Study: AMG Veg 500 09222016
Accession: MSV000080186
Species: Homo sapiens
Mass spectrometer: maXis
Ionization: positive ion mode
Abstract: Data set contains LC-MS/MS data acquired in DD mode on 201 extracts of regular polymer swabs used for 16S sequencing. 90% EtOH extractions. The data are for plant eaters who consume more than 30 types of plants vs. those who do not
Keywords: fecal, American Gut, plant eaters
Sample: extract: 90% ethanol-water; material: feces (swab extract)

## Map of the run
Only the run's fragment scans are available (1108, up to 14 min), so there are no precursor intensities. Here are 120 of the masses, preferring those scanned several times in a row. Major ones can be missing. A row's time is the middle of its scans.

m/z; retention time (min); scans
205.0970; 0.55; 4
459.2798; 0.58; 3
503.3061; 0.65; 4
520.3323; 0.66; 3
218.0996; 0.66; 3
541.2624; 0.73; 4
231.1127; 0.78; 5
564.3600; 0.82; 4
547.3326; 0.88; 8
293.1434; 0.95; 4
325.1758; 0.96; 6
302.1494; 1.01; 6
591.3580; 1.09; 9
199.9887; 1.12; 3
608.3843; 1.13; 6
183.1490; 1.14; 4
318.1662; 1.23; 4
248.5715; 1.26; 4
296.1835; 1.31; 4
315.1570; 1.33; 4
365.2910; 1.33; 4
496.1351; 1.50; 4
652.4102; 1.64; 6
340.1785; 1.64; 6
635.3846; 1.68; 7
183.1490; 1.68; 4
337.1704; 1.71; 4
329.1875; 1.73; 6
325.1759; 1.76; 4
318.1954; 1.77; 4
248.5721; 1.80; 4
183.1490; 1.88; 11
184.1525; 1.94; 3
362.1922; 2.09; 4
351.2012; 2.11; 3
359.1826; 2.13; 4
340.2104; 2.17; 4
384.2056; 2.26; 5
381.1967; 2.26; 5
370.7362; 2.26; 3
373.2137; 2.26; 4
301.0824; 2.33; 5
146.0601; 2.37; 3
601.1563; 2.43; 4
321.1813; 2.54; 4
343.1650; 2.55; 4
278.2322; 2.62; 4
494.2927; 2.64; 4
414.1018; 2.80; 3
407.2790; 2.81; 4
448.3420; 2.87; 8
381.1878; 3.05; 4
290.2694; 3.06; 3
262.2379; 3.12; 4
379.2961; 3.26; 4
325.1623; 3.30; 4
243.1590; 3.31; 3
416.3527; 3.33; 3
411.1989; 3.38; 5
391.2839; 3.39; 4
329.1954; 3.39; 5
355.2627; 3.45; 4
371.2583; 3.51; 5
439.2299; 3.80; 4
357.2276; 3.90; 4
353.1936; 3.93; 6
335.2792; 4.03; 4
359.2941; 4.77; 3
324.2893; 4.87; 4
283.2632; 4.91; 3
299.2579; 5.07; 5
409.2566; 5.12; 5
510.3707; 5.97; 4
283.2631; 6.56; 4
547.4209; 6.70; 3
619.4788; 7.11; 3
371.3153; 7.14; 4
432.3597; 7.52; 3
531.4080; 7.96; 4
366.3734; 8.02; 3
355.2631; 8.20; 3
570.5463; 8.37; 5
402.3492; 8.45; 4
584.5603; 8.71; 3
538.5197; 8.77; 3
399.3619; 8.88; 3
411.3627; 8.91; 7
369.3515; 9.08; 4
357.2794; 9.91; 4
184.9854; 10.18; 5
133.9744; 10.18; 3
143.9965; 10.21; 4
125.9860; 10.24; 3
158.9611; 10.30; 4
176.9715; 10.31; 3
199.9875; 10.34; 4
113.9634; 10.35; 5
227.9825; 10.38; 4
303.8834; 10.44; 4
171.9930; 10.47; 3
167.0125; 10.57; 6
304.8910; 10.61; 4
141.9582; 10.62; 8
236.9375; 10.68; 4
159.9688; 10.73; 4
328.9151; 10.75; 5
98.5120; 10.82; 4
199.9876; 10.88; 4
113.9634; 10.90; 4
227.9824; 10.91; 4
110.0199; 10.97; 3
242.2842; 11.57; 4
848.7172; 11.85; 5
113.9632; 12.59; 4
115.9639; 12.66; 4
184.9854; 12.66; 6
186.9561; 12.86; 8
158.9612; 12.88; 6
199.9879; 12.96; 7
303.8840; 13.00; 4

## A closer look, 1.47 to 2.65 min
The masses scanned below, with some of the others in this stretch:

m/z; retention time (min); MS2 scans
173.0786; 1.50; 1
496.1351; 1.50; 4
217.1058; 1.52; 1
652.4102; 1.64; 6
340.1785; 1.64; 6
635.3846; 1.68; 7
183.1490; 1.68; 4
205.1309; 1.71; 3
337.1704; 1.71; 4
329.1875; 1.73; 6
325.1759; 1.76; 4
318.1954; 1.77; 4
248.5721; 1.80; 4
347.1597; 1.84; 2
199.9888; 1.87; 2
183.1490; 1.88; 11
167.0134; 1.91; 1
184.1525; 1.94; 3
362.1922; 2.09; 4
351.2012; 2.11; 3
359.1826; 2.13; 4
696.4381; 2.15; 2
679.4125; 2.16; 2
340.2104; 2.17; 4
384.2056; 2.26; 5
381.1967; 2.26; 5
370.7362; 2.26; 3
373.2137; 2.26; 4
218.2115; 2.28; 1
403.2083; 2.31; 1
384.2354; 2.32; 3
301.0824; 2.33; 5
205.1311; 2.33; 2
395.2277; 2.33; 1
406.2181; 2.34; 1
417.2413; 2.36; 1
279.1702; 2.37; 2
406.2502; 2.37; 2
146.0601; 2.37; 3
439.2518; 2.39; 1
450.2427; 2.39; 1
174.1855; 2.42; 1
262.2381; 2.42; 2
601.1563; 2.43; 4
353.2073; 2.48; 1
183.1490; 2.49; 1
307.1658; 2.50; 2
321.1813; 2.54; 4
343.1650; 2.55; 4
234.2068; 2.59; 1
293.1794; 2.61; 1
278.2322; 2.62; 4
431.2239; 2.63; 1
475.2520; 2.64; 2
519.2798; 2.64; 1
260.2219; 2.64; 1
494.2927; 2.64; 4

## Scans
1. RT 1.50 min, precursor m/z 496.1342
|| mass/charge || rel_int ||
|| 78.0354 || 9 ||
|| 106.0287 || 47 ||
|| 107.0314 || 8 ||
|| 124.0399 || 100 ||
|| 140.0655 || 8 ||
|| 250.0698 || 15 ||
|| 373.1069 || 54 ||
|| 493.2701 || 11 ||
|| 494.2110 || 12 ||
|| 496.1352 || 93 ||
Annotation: C24H22N3O9+; most likely C24H21N3O9 as [M+H]+. No structure assigned. A better scan would help confirm this. (p = 0.89).
Assigned peaks:
496.1352: C24H22N3O9+ precursor
373.1069: C23H17O5+
250.0698: C12H12NO5+
124.0399: C6H6NO2+
106.0287: C6H4NO+
Candidates for C24H21N3O9 [M+H]+, with the chance of each:
0.14 O=C(OC1C(O)C(O)C(O)C(OC(=O)c2cccnc2)C1OC(=O)c1cccnc1)c1cccnc1
0.14 O=C(OC1C(O)C(O)C(OC(=O)c2cccnc2)C(OC(=O)c2cccnc2)C1O)c1cccnc1
0.13 O=C(OCC1OC(OC(=O)c2cccnc2)C(O)C(OC(=O)c2cccnc2)C1O)c1cccnc1
0.59 something else

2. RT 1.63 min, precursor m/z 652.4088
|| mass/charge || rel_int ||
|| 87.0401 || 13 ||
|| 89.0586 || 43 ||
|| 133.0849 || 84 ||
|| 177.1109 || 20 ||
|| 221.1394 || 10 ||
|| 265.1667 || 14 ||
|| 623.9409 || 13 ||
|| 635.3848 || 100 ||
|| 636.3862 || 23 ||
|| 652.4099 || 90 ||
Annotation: Likely HO-PEG14-OH, OCCOCCOCCOCCOCCOCCOCCOCCOCCOCCOCCOCCOCCOCCO or a close isomer (C28H58O15, [M+NH4]+). (p = 0.74). Class: Organooxygen compounds.
Assigned peaks:
652.4099: C28H62NO15+ precursor
635.3848: C28H59O15+
265.1667: C15H23NO3+•
177.1109: C8H17O4+
133.0849: C6H13O3+
89.0586: C4H9O2+
Candidates for C28H58O15 [M+NH4]+, with the chance of each:
0.35 HO-PEG14-OH, OCCOCCOCCOCCOCCOCCOCCOCCOCCOCCOCCOCCOCCOCCO
0.65 something else

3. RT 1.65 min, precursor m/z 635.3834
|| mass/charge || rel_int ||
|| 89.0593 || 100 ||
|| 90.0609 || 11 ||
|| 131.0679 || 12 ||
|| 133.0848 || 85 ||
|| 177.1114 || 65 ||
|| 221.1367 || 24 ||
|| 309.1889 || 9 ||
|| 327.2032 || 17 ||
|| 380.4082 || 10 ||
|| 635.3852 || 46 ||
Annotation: Comes out with scan 2, and together they fit one molecule, C28H58O15, as [M+NH4]+ there and [M+H]+ here. [M+H]+ of C28H58O15, probably HO-PEG14-OH, OCCOCCOCCOCCOCCOCCOCCOCCOCCOCCOCCOCCOCCOCCO. (p = 0.85). Class: Organooxygen compounds.
Assigned peaks:
635.3852: C28H59O15+ precursor
309.1889: C14H29O7+ (piece *CCOCCOCCOCCOCCOCCOCCO)
177.1114: C8H17O4+ (piece *CCOCCOCCOCCO)
133.0848: C6H13O3+ (piece *CCOCCOCCO)
89.0593: C4H9O2+ (piece *CCOCCO)
Candidates for C28H58O15 [M+H]+, with the chance of each:
0.85 HO-PEG14-OH, OCCOCCOCCOCCOCCOCCOCCOCCOCCOCCOCCOCCOCCOCCO
0.15 something else

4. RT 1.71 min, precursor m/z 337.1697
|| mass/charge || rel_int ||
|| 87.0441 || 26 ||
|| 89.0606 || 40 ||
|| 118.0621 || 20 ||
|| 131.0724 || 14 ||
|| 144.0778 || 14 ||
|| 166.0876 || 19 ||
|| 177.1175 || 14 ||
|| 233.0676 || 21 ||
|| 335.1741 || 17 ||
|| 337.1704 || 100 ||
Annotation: By mass alone: 87.0441 C4H7O2+. No confident formula. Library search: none.

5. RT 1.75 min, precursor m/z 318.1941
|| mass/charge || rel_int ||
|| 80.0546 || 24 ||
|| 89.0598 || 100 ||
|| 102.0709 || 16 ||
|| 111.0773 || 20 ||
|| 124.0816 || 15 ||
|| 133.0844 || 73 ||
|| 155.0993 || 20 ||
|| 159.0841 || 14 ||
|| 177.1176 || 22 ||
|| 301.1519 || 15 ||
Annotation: By mass alone: 89.0598 C4H9O2+. Often a marker: 89.0598 (polyethylene glycol unit); isomers are possible. No confident formula. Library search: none.

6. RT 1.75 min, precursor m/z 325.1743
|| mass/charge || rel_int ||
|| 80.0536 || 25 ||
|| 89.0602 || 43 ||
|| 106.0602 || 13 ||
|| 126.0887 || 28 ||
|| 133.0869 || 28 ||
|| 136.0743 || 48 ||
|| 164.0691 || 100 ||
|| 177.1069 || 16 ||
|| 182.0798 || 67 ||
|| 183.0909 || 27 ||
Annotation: Tentative composition C16H25N2O5+. The call may need more than this one scan.

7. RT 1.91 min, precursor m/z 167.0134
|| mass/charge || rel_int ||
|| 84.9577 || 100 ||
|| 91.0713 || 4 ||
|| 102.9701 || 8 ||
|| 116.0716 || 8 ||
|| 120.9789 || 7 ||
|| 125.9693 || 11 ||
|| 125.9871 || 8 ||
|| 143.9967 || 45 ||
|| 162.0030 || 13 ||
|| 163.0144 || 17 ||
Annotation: Likely inorganic or metal-containing ion. (p = 0.80)

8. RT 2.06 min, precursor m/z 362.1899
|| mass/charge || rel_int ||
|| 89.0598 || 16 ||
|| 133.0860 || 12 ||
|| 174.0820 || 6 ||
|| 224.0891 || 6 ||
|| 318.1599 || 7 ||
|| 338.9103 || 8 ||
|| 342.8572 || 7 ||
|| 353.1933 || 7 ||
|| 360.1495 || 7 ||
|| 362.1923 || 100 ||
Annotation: By mass alone: 133.0860 C6H13O3+, 89.0598 C4H9O2+. Often a marker: 133.0860 (polyethylene glycol unit), 89.0598 (polyethylene glycol unit); isomers are possible. No confident formula. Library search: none.

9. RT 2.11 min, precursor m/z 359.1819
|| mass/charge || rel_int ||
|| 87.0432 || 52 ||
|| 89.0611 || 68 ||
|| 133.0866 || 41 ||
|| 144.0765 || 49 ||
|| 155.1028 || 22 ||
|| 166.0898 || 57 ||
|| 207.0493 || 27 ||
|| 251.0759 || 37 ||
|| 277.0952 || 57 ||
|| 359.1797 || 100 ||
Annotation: By mass alone: 144.0765 C5H10N3O2+. No confident formula. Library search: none.

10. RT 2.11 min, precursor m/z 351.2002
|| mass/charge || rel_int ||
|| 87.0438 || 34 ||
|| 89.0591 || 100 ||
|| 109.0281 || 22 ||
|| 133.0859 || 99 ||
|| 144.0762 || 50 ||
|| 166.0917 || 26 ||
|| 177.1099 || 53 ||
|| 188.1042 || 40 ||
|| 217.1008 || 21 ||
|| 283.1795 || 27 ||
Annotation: By mass alone: 144.0762 C5H10N3O2+, 133.0859 C6H13O3+, 109.0281 C6H5O2+, 89.0591 C4H9O2+, 87.0438 C4H7O2+. Often a marker: 133.0859 (polyethylene glycol unit), 89.0591 (polyethylene glycol unit); isomers are possible. No confident formula. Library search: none.

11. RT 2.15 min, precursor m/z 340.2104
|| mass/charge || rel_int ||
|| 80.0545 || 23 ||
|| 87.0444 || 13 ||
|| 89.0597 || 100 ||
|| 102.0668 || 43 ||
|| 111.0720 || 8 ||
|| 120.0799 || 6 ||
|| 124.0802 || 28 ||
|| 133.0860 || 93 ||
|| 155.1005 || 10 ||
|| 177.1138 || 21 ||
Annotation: By mass alone: 133.0860 C6H13O3+, 89.0597 C4H9O2+, 87.0444 C4H7O2+. Often a marker: 133.0860 (polyethylene glycol unit), 89.0597 (polyethylene glycol unit); isomers are possible. Candidate ion formulas, none certain: C18H30NO5+, score 0.32. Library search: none.

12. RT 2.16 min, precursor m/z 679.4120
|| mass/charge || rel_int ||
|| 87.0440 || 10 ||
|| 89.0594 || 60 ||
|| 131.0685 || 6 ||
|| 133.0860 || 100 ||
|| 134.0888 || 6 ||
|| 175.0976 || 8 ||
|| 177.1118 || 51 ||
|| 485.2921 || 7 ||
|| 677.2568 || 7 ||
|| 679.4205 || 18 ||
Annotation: [M+H]+ of C30H62O16; best candidate, uncertain: HO-PEG15-OH, OCCOCCOCCOCCOCCOCCOCCOCCOCCOCCOCCOCCOCCOCCOCCO. (p = 0.66). Class: Organooxygen compounds.
Assigned peaks:
177.1118: C8H17O4+
133.0860: C6H13O3+
89.0594: C4H9O2+
87.0440: C4H7O2+
Candidates for C30H62O16 [M+H]+, with the chance of each:
0.66 HO-PEG15-OH, OCCOCCOCCOCCOCCOCCOCCOCCOCCOCCOCCOCCOCCOCCOCCO
0.34 something else

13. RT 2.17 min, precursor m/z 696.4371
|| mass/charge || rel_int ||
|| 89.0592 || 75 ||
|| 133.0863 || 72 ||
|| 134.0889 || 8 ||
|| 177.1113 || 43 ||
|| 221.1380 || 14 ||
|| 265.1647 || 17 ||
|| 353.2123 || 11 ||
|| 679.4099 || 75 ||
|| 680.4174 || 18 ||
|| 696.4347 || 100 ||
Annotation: Appears at about the same time as scan 12, and the two masses fit one molecule, C30H62O16, as [M+H]+ there and [M+NH4]+ here. [M+NH4]+ of C30H62O16, probably HO-PEG15-OH, OCCOCCOCCOCCOCCOCCOCCOCCOCCOCCOCCOCCOCCOCCOCCO. (p = 0.74). Class: Organooxygen compounds.
Assigned peaks:
696.4347: C30H66NO16+ precursor
679.4099: C30H63O16+
353.2123: C26H27N+•
265.1647: C12H25O6+ (piece *CCOCCOCCOCCOCCOCCO)
221.1380: C10H21O5+ (piece *CCOCCOCCOCCOCCO)
177.1113: C8H17O4+ (piece *CCOCCOCCOCCO)
133.0863: C6H13O3+ (piece *CCOCCOCCO)
89.0592: C4H9O2+ (piece *CCOCCO)
Candidates for C30H62O16 [M+NH4]+, with the chance of each:
0.74 HO-PEG15-OH, OCCOCCOCCOCCOCCOCCOCCOCCOCCOCCOCCOCCOCCOCCOCCO
0.26 something else

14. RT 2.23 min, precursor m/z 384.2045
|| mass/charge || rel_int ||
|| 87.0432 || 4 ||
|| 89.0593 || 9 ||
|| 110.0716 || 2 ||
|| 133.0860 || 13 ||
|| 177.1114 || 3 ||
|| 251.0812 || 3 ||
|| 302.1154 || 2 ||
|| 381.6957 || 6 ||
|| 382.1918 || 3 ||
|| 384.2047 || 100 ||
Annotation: By mass alone: 133.0860 C6H13O3+, 89.0593 C4H9O2+. Often a marker: 133.0860 (polyethylene glycol unit), 89.0593 (polyethylene glycol unit); isomers are possible. No confident formula. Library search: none.

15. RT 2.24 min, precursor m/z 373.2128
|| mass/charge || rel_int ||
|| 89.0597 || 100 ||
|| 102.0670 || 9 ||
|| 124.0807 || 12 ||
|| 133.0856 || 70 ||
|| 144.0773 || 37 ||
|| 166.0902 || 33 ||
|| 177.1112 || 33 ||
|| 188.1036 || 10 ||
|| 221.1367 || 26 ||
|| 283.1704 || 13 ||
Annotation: Likely magnesium adduct ion: MgC11H33N4O8+. (p = 0.58)

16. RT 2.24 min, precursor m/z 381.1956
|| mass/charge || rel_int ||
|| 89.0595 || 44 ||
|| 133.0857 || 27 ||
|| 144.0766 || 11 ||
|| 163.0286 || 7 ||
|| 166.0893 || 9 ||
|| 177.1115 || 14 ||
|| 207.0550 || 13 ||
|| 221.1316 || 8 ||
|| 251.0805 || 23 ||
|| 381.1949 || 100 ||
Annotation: By mass alone: 144.0766 C5H10N3O2+, 133.0857 C6H13O3+, 89.0595 C4H9O2+. Often a marker: 133.0857 (polyethylene glycol unit), 89.0595 (polyethylene glycol unit); isomers are possible. No confident formula. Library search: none.

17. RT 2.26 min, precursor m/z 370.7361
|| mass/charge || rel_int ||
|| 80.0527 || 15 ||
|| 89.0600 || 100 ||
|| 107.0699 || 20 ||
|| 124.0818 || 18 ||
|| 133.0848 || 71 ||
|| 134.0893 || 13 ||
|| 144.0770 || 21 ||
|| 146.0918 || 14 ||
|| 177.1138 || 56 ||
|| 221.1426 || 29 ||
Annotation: By mass alone: 146.0918 C5H12N3O2+, 107.0699 C4H11O3+, 89.0600 C4H9O2+. Often a marker: 89.0600 (polyethylene glycol unit); isomers are possible. No confident formula. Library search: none.

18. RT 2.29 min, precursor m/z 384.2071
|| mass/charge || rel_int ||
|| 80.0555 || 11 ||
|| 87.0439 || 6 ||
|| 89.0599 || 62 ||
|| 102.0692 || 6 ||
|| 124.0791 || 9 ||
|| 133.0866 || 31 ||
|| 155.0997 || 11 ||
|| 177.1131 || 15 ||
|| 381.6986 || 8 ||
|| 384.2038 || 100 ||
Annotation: By mass alone: 89.0599 C4H9O2+, 87.0439 C4H7O2+. Often a marker: 89.0599 (polyethylene glycol unit); isomers are possible. No confident formula. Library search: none.

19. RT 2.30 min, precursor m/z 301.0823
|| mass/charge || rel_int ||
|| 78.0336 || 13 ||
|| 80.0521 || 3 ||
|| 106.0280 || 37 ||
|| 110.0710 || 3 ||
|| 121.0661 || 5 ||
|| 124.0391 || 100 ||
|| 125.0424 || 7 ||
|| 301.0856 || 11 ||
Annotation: By mass alone: 124.0391 C6H6NO2+, 78.0336 C5H4N+. No confident formula. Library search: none.

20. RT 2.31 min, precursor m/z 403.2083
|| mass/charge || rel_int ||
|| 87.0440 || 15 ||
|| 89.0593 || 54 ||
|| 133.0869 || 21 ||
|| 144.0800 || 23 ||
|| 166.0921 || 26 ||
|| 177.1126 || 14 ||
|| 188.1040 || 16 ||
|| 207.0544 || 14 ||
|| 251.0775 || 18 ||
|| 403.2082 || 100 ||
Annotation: By mass alone: 144.0800 C10H10N+, 89.0593 C4H9O2+, 87.0440 C4H7O2+. Often a marker: 89.0593 (polyethylene glycol unit); isomers are possible. No confident formula. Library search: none.

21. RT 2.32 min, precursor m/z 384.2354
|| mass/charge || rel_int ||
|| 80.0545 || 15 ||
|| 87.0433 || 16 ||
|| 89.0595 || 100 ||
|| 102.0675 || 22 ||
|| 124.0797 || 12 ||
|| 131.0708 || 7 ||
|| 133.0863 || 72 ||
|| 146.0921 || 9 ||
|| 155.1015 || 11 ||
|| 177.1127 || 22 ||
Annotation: By mass alone: 146.0921 C5H12N3O2+, 133.0863 C6H13O3+, 89.0595 C4H9O2+, 87.0433 C4H7O2+. Often a marker: 133.0863 (polyethylene glycol unit), 89.0595 (polyethylene glycol unit); isomers are possible. No confident formula. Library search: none.

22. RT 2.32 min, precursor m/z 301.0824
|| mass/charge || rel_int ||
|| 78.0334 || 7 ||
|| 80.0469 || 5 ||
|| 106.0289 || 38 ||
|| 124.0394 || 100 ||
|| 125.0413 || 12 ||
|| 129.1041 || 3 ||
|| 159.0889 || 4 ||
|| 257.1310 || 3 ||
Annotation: By mass alone: 124.0394 C6H6NO2+, 78.0334 C5H4N+. Candidate ion formulas, none certain: C10H18N2NaO5S+, score 0.12. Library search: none.

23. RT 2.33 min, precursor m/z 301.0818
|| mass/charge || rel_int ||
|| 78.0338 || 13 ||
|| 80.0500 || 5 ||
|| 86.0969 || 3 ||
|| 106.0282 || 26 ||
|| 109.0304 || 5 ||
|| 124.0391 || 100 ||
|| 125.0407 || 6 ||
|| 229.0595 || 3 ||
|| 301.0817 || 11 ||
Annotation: By mass alone: 124.0391 C6H6NO2+, 78.0338 C5H4N+. No confident formula. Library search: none.

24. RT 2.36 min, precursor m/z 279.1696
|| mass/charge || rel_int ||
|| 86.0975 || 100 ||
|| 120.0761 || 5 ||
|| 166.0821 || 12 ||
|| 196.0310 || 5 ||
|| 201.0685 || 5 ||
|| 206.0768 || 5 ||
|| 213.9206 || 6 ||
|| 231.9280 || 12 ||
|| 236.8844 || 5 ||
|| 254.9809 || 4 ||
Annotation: C15H23N2O3+; most likely C15H22N2O3 as [M+H]+. No structure assigned.

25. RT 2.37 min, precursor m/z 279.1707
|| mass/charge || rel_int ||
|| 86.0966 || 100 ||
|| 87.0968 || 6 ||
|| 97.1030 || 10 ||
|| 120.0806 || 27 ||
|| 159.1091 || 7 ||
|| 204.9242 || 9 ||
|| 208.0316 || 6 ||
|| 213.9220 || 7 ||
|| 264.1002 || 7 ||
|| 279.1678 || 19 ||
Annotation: Tentative composition C15H23N2O3+. (p = 0.80). Class: Carboxylic acids and derivatives.
Assigned peaks:
279.1678: C15H23N2O3+ precursor
120.0806: C8H10N+
86.0966: C5H12N+

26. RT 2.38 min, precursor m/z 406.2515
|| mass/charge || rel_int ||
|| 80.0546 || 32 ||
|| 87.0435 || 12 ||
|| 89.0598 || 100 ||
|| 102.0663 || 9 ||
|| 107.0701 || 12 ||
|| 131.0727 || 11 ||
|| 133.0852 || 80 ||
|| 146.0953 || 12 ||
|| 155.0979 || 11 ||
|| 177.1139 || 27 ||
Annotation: By mass alone: 107.0701 C4H11O3+, 102.0663 C3H8N3O+, 89.0598 C4H9O2+, 87.0435 C4H7O2+. Often a marker: 89.0598 (polyethylene glycol unit); isomers are possible. No confident formula. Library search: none.

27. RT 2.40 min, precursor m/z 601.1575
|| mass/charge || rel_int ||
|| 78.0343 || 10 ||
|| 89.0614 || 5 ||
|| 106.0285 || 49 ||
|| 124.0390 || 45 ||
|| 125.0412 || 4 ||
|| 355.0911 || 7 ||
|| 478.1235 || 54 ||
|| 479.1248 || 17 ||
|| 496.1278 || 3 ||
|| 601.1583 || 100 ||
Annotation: Likely Nicofuranose, O=C(OCC1OC(O)(COC(=O)c2cccnc2)C(OC(=O)c2cccnc2)C1OC(=O)c1cccnc1)c1cccnc1 or a close isomer (C30H24N4O10, [M+H]+). (p = 0.72). Class: Carboxylic acids and derivatives.
Assigned peaks:
601.1583: C30H25N4O10+ precursor
478.1235: C24H20N3O8+
355.0911: C18H15N2O6+
124.0390: C6H6NO2+
106.0285: C6H4NO+
78.0343: C5H4N+
Candidates for C30H24N4O10 [M+H]+, with the chance of each:
0.37 Nicofuranose, O=C(OCC1OC(O)(COC(=O)c2cccnc2)C(OC(=O)c2cccnc2)C1OC(=O)c1cccnc1)c1cccnc1
0.08 O=C(OC1C(O)C(O)C(OC(=O)c2cccnc2)C(OC(=O)c2cccnc2)C1OC(=O)c1cccnc1)c1cccnc1
0.03 O=C(OCC1OC(OC(=O)c2cccnc2)C(OC(=O)c2cccnc2)C(OC(=O)c2cccnc2)C1O)c1cccnc1 (in silico)
0.03 O=C(OCC1OC(OC(=O)c2cccnc2)C(O)C(OC(=O)c2cccnc2)C1OC(=O)c1cccnc1)c1cccnc1 (in silico)
0.49 something else

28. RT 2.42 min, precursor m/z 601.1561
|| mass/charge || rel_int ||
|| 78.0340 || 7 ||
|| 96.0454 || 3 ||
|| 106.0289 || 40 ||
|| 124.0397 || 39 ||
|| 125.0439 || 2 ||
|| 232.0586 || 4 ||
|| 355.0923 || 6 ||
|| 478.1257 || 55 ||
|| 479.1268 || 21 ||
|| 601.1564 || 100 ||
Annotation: Likely Nicofuranose, O=C(OCC1OC(O)(COC(=O)c2cccnc2)C(OC(=O)c2cccnc2)C1OC(=O)c1cccnc1)c1cccnc1 or a close isomer (C30H24N4O10, [M+H]+). (p = 0.73). Class: Carboxylic acids and derivatives.
Assigned peaks:
601.1564: C30H25N4O10+ precursor
355.0923: C18H15N2O6+
124.0397: C6H6NO2+
106.0289: C6H4NO+
78.0340: C5H4N+
Candidates for C30H24N4O10 [M+H]+, with the chance of each:
0.37 Nicofuranose, O=C(OCC1OC(O)(COC(=O)c2cccnc2)C(OC(=O)c2cccnc2)C1OC(=O)c1cccnc1)c1cccnc1
0.08 O=C(OC1C(O)C(O)C(OC(=O)c2cccnc2)C(OC(=O)c2cccnc2)C1OC(=O)c1cccnc1)c1cccnc1
0.03 O=C(OCC1OC(OC(=O)c2cccnc2)C(OC(=O)c2cccnc2)C(OC(=O)c2cccnc2)C1O)c1cccnc1 (in silico)
0.03 O=C(OCC1OC(OC(=O)c2cccnc2)C(O)C(OC(=O)c2cccnc2)C1OC(=O)c1cccnc1)c1cccnc1 (in silico)
0.49 something else

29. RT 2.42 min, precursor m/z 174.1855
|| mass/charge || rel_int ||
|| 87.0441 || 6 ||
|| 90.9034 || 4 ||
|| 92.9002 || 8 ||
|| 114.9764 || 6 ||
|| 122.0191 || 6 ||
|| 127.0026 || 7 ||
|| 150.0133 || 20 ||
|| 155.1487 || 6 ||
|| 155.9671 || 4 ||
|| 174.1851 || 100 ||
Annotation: Tentative composition C10H24NO+. A better scan would help confirm this.

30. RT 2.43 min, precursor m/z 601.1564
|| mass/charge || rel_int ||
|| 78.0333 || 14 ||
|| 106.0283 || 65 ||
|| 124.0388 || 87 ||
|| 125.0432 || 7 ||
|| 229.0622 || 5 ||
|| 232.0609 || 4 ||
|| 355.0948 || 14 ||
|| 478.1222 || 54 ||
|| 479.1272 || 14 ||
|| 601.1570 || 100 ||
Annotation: Likely Nicofuranose, O=C(OCC1OC(O)(COC(=O)c2cccnc2)C(OC(=O)c2cccnc2)C1OC(=O)c1cccnc1)c1cccnc1 or a close isomer (C30H24N4O10, [M+H]+). (p = 0.74). Class: Carboxylic acids and derivatives.
Assigned peaks:
601.1570: C30H25N4O10+ precursor
478.1222: C24H20N3O8+
355.0948: C23H15O4+
232.0609: C12H10NO4+
124.0388: C6H6NO2+
106.0283: C6H4NO+
78.0333: C5H4N+
Candidates for C30H24N4O10 [M+H]+, with the chance of each:
0.37 Nicofuranose, O=C(OCC1OC(O)(COC(=O)c2cccnc2)C(OC(=O)c2cccnc2)C1OC(=O)c1cccnc1)c1cccnc1
0.08 O=C(OC1C(O)C(O)C(OC(=O)c2cccnc2)C(OC(=O)c2cccnc2)C1OC(=O)c1cccnc1)c1cccnc1
0.03 O=C(OCC1OC(OC(=O)c2cccnc2)C(OC(=O)c2cccnc2)C(OC(=O)c2cccnc2)C1O)c1cccnc1 (in silico)
0.03 O=C(OCC1OC(OC(=O)c2cccnc2)C(O)C(OC(=O)c2cccnc2)C1OC(=O)c1cccnc1)c1cccnc1 (in silico)
0.49 something else

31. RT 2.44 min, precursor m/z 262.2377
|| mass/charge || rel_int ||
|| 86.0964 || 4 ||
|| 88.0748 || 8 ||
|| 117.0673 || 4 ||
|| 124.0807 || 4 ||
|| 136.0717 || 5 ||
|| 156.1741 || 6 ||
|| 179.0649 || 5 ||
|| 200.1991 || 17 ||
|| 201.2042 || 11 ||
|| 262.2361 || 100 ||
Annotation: Ion formula C14H32NO3+; adduct and structure open. A better scan would help confirm this.

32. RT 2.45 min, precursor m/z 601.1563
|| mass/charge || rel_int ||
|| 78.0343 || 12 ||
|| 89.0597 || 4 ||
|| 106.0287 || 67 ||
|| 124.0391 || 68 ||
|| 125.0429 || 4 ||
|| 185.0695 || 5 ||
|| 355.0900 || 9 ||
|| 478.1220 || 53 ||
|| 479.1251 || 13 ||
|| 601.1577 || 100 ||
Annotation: Likely Nicofuranose, O=C(OCC1OC(O)(COC(=O)c2cccnc2)C(OC(=O)c2cccnc2)C1OC(=O)c1cccnc1)c1cccnc1 or a close isomer (C30H24N4O10, [M+H]+). (p = 0.74). Class: Carboxylic acids and derivatives.
Assigned peaks:
601.1577: C30H25N4O10+ precursor
478.1220: C24H20N3O8+
355.0900: C15H17NO9+•
124.0391: C6H6NO2+
106.0287: C6H4NO+
89.0597: C4H9O2+
78.0343: C5H4N+
Candidates for C30H24N4O10 [M+H]+, with the chance of each:
0.37 Nicofuranose, O=C(OCC1OC(O)(COC(=O)c2cccnc2)C(OC(=O)c2cccnc2)C1OC(=O)c1cccnc1)c1cccnc1
0.08 O=C(OC1C(O)C(O)C(OC(=O)c2cccnc2)C(OC(=O)c2cccnc2)C1OC(=O)c1cccnc1)c1cccnc1
0.03 O=C(OCC1OC(OC(=O)c2cccnc2)C(OC(=O)c2cccnc2)C(OC(=O)c2cccnc2)C1O)c1cccnc1 (in silico)
0.03 O=C(OCC1OC(OC(=O)c2cccnc2)C(O)C(OC(=O)c2cccnc2)C1OC(=O)c1cccnc1)c1cccnc1 (in silico)
0.49 something else

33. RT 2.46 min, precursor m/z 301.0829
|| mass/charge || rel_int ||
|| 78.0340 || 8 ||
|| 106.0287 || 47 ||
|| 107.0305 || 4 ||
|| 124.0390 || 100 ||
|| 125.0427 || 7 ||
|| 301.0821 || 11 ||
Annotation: By mass alone: 124.0390 C6H6NO2+, 78.0340 C5H4N+. No confident formula. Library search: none.

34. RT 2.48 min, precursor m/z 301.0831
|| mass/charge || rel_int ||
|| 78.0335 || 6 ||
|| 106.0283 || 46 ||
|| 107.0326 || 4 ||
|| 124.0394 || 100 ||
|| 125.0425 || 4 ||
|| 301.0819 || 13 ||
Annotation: By mass alone: 124.0394 C6H6NO2+, 78.0335 C5H4N+. No confident formula. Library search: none.

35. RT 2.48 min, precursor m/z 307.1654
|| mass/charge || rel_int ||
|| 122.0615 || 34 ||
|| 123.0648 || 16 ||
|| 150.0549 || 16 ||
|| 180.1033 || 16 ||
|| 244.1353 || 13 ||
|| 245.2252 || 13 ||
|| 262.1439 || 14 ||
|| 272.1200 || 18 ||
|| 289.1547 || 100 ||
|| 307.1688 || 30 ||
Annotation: Tentative composition C16H23N2O4+. The call may need more than this one scan. (p = 0.61).
Assigned peaks:
289.1547: C16H21N2O3+
262.1439: C15H20NO3+
150.0549: C8H8NO2+

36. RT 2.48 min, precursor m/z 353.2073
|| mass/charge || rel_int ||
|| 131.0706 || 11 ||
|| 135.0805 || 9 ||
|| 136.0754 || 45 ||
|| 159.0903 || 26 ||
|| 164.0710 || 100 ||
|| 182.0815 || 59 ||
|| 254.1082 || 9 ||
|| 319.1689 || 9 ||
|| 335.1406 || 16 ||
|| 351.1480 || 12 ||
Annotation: Tentative composition C18H29N2O5+. (p = 0.55).
Assigned peaks:
182.0815: C9H12NO3+
164.0710: C9H10NO2+
136.0754: C8H10NO+
135.0805: C9H11O+
131.0706: C6H11O3+

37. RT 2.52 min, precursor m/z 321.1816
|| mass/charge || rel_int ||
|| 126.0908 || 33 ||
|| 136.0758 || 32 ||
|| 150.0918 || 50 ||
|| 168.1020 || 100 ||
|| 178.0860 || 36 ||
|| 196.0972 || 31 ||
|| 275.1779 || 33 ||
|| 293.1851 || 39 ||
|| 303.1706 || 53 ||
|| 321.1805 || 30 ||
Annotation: C17H25N2O4+; most likely C17H24N2O4 as [M+H]+. No structure assigned. (p = 0.88).
Assigned peaks:
321.1805: C17H25N2O4+ precursor
303.1706: C17H23N2O3+
293.1851: C16H25N2O3+
196.0972: C10H14NO3+
178.0860: C10H12NO2+
168.1020: C9H14NO2+
150.0918: C9H12NO+
136.0758: C8H10NO+
126.0908: C7H12NO+

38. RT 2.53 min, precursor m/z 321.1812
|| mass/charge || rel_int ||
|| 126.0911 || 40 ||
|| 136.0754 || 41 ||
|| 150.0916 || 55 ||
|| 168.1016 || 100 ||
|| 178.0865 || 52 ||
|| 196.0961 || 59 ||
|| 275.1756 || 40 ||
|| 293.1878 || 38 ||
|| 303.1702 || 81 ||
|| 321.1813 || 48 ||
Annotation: C17H25N2O4+; most likely C17H24N2O4 as [M+H]+. No structure assigned. (p = 0.90).
Assigned peaks:
321.1813: C17H25N2O4+ precursor
303.1702: C17H23N2O3+
275.1756: C16H23N2O2+
196.0961: C10H14NO3+
178.0865: C10H12NO2+
168.1016: C9H14NO2+
150.0916: C9H12NO+
136.0754: C8H10NO+
126.0911: C7H12NO+

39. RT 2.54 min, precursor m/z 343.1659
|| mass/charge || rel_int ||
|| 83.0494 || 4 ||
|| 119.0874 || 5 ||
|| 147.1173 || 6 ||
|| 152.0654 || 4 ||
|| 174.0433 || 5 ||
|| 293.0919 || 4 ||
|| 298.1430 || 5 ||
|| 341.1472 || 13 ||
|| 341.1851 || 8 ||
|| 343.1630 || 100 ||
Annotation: By mass alone: 83.0494 C5H7O+. No confident formula. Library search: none.

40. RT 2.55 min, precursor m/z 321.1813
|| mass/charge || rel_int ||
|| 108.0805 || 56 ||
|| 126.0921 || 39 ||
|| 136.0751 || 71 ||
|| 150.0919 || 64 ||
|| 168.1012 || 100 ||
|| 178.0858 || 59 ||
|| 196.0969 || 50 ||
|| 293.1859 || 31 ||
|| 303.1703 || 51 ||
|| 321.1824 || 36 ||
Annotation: C17H25N2O4+; most likely C17H24N2O4 as [M+H]+. No structure assigned. (p = 0.89).
Assigned peaks:
321.1824: C17H25N2O4+ precursor
303.1703: C17H23N2O3+
293.1859: C16H25N2O3+
196.0969: C10H14NO3+
178.0858: C10H12NO2+
168.1012: C9H14NO2+
150.0919: C9H12NO+
136.0751: C8H10NO+
108.0805: C7H10N+

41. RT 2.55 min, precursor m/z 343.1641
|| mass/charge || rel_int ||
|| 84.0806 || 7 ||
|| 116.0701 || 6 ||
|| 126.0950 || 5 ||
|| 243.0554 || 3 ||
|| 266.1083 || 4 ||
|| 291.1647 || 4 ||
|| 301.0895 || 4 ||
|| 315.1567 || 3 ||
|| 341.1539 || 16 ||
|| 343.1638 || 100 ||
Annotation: Ion formula C17H24N2NaO4+; adduct and structure open. This ion alone may not settle the call.

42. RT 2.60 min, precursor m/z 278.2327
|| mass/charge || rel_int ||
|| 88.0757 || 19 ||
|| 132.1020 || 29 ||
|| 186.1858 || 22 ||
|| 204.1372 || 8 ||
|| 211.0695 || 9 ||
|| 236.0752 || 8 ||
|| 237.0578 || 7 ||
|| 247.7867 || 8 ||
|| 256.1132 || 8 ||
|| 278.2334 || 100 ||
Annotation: Tentative composition C14H32NO4+.

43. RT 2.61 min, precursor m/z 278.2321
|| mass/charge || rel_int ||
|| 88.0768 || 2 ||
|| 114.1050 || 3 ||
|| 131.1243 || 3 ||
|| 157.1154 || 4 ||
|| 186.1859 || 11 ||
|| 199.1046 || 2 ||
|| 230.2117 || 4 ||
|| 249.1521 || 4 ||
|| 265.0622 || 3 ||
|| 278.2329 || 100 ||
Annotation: Tentative composition C14H32NO4+. A better scan would help confirm this.

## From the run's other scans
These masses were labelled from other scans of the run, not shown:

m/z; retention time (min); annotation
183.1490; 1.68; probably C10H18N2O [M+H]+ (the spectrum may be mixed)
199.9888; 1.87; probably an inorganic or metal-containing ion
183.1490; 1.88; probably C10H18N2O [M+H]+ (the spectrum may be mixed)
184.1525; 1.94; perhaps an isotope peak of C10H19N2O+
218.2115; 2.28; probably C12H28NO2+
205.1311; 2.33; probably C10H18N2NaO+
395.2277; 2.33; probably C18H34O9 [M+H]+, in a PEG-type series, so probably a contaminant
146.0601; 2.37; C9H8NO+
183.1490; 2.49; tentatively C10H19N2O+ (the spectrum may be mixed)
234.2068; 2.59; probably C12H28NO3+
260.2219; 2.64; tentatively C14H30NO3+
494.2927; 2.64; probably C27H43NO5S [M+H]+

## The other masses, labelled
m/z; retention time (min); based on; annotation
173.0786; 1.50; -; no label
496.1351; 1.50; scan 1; probably C24H21N3O9 [M+H]+
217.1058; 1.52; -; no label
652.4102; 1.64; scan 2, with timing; probably [M+NH4]+ of the molecule that gives 635.3846 (likely HO-PEG14-OH), usually a lab contaminant
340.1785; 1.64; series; likely a PEG-type polymer or detergent, in a series with steps of C2H4O
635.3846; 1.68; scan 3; likely HO-PEG14-OH, C28H58O15 [M+H]+, usually a lab contaminant
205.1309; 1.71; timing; probably [M+Na]+ of the molecule that gives 183.1490 (C10H18N2O)
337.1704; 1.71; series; likely a PEG-type polymer or detergent, in a series with steps of C2H4O
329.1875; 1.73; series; likely a PEG-type polymer or detergent, in a series with steps of C2H4O
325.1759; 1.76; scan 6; tentatively C16H25N2O5+
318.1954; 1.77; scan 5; no label
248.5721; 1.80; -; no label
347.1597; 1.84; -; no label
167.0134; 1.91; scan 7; probably an inorganic or metal-containing ion
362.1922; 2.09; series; likely a PEG-type polymer or detergent, in a series with steps of C2H4O
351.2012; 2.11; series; likely a PEG-type polymer or detergent, in a series with steps of C2H4O
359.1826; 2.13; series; likely a PEG-type polymer or detergent, in a series with steps of C2H4O
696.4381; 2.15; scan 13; likely HO-PEG15-OH, C30H62O16 [M+NH4]+, usually a lab contaminant
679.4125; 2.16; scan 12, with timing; probably [M+H]+ of the molecule that gives 696.4381 (likely HO-PEG15-OH), usually a lab contaminant
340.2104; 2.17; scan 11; no label
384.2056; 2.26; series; likely a PEG-type polymer or detergent, in a series with steps of C2H4O
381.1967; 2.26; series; likely a PEG-type polymer or detergent, in a series with steps of C2H4O
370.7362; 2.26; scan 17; no label
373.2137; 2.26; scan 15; probably a magnesium adduct ion, in a PEG-type series, so probably a contaminant
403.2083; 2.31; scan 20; no label
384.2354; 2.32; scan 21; no label
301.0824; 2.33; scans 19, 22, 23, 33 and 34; no label
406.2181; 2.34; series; likely a PEG-type polymer or detergent, in a series with steps of C2H4O
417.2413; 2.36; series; likely a PEG-type polymer or detergent, in a series with steps of C2H4O
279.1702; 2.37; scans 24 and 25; probably C15H22N2O3 [M+H]+
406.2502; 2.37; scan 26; no label
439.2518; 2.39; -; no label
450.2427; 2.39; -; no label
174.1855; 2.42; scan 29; tentatively C10H24NO+
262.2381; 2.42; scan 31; probably C14H32NO3+
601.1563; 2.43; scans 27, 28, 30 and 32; likely Nicofuranose or an isomer, C30H24N4O10 [M+H]+
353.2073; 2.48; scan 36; tentatively C18H29N2O5+
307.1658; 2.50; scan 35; tentatively C16H23N2O4+
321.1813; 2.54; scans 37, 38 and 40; probably C17H24N2O4 [M+H]+
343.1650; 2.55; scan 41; probably C17H24N2NaO4+
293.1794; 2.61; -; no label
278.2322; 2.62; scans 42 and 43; tentatively C14H32NO4+
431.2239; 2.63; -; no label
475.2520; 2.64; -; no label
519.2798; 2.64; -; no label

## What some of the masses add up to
- At 1.68 min, 2 masses probably come from one molecule, likely HO-PEG14-OH (C28H58O15), usually a lab contaminant: 635.3846 [M+H]+ and 652.4102 [M+NH4]+.
- At 1.68 min, 2 masses probably come from one molecule, C10H18N2O: 183.1490 [M+H]+ and 205.1309 [M+Na]+.
- At 2.15 min, 2 masses probably come from one molecule, likely HO-PEG15-OH (C30H62O16), usually a lab contaminant: 696.4381 [M+NH4]+ and 679.4125 [M+H]+.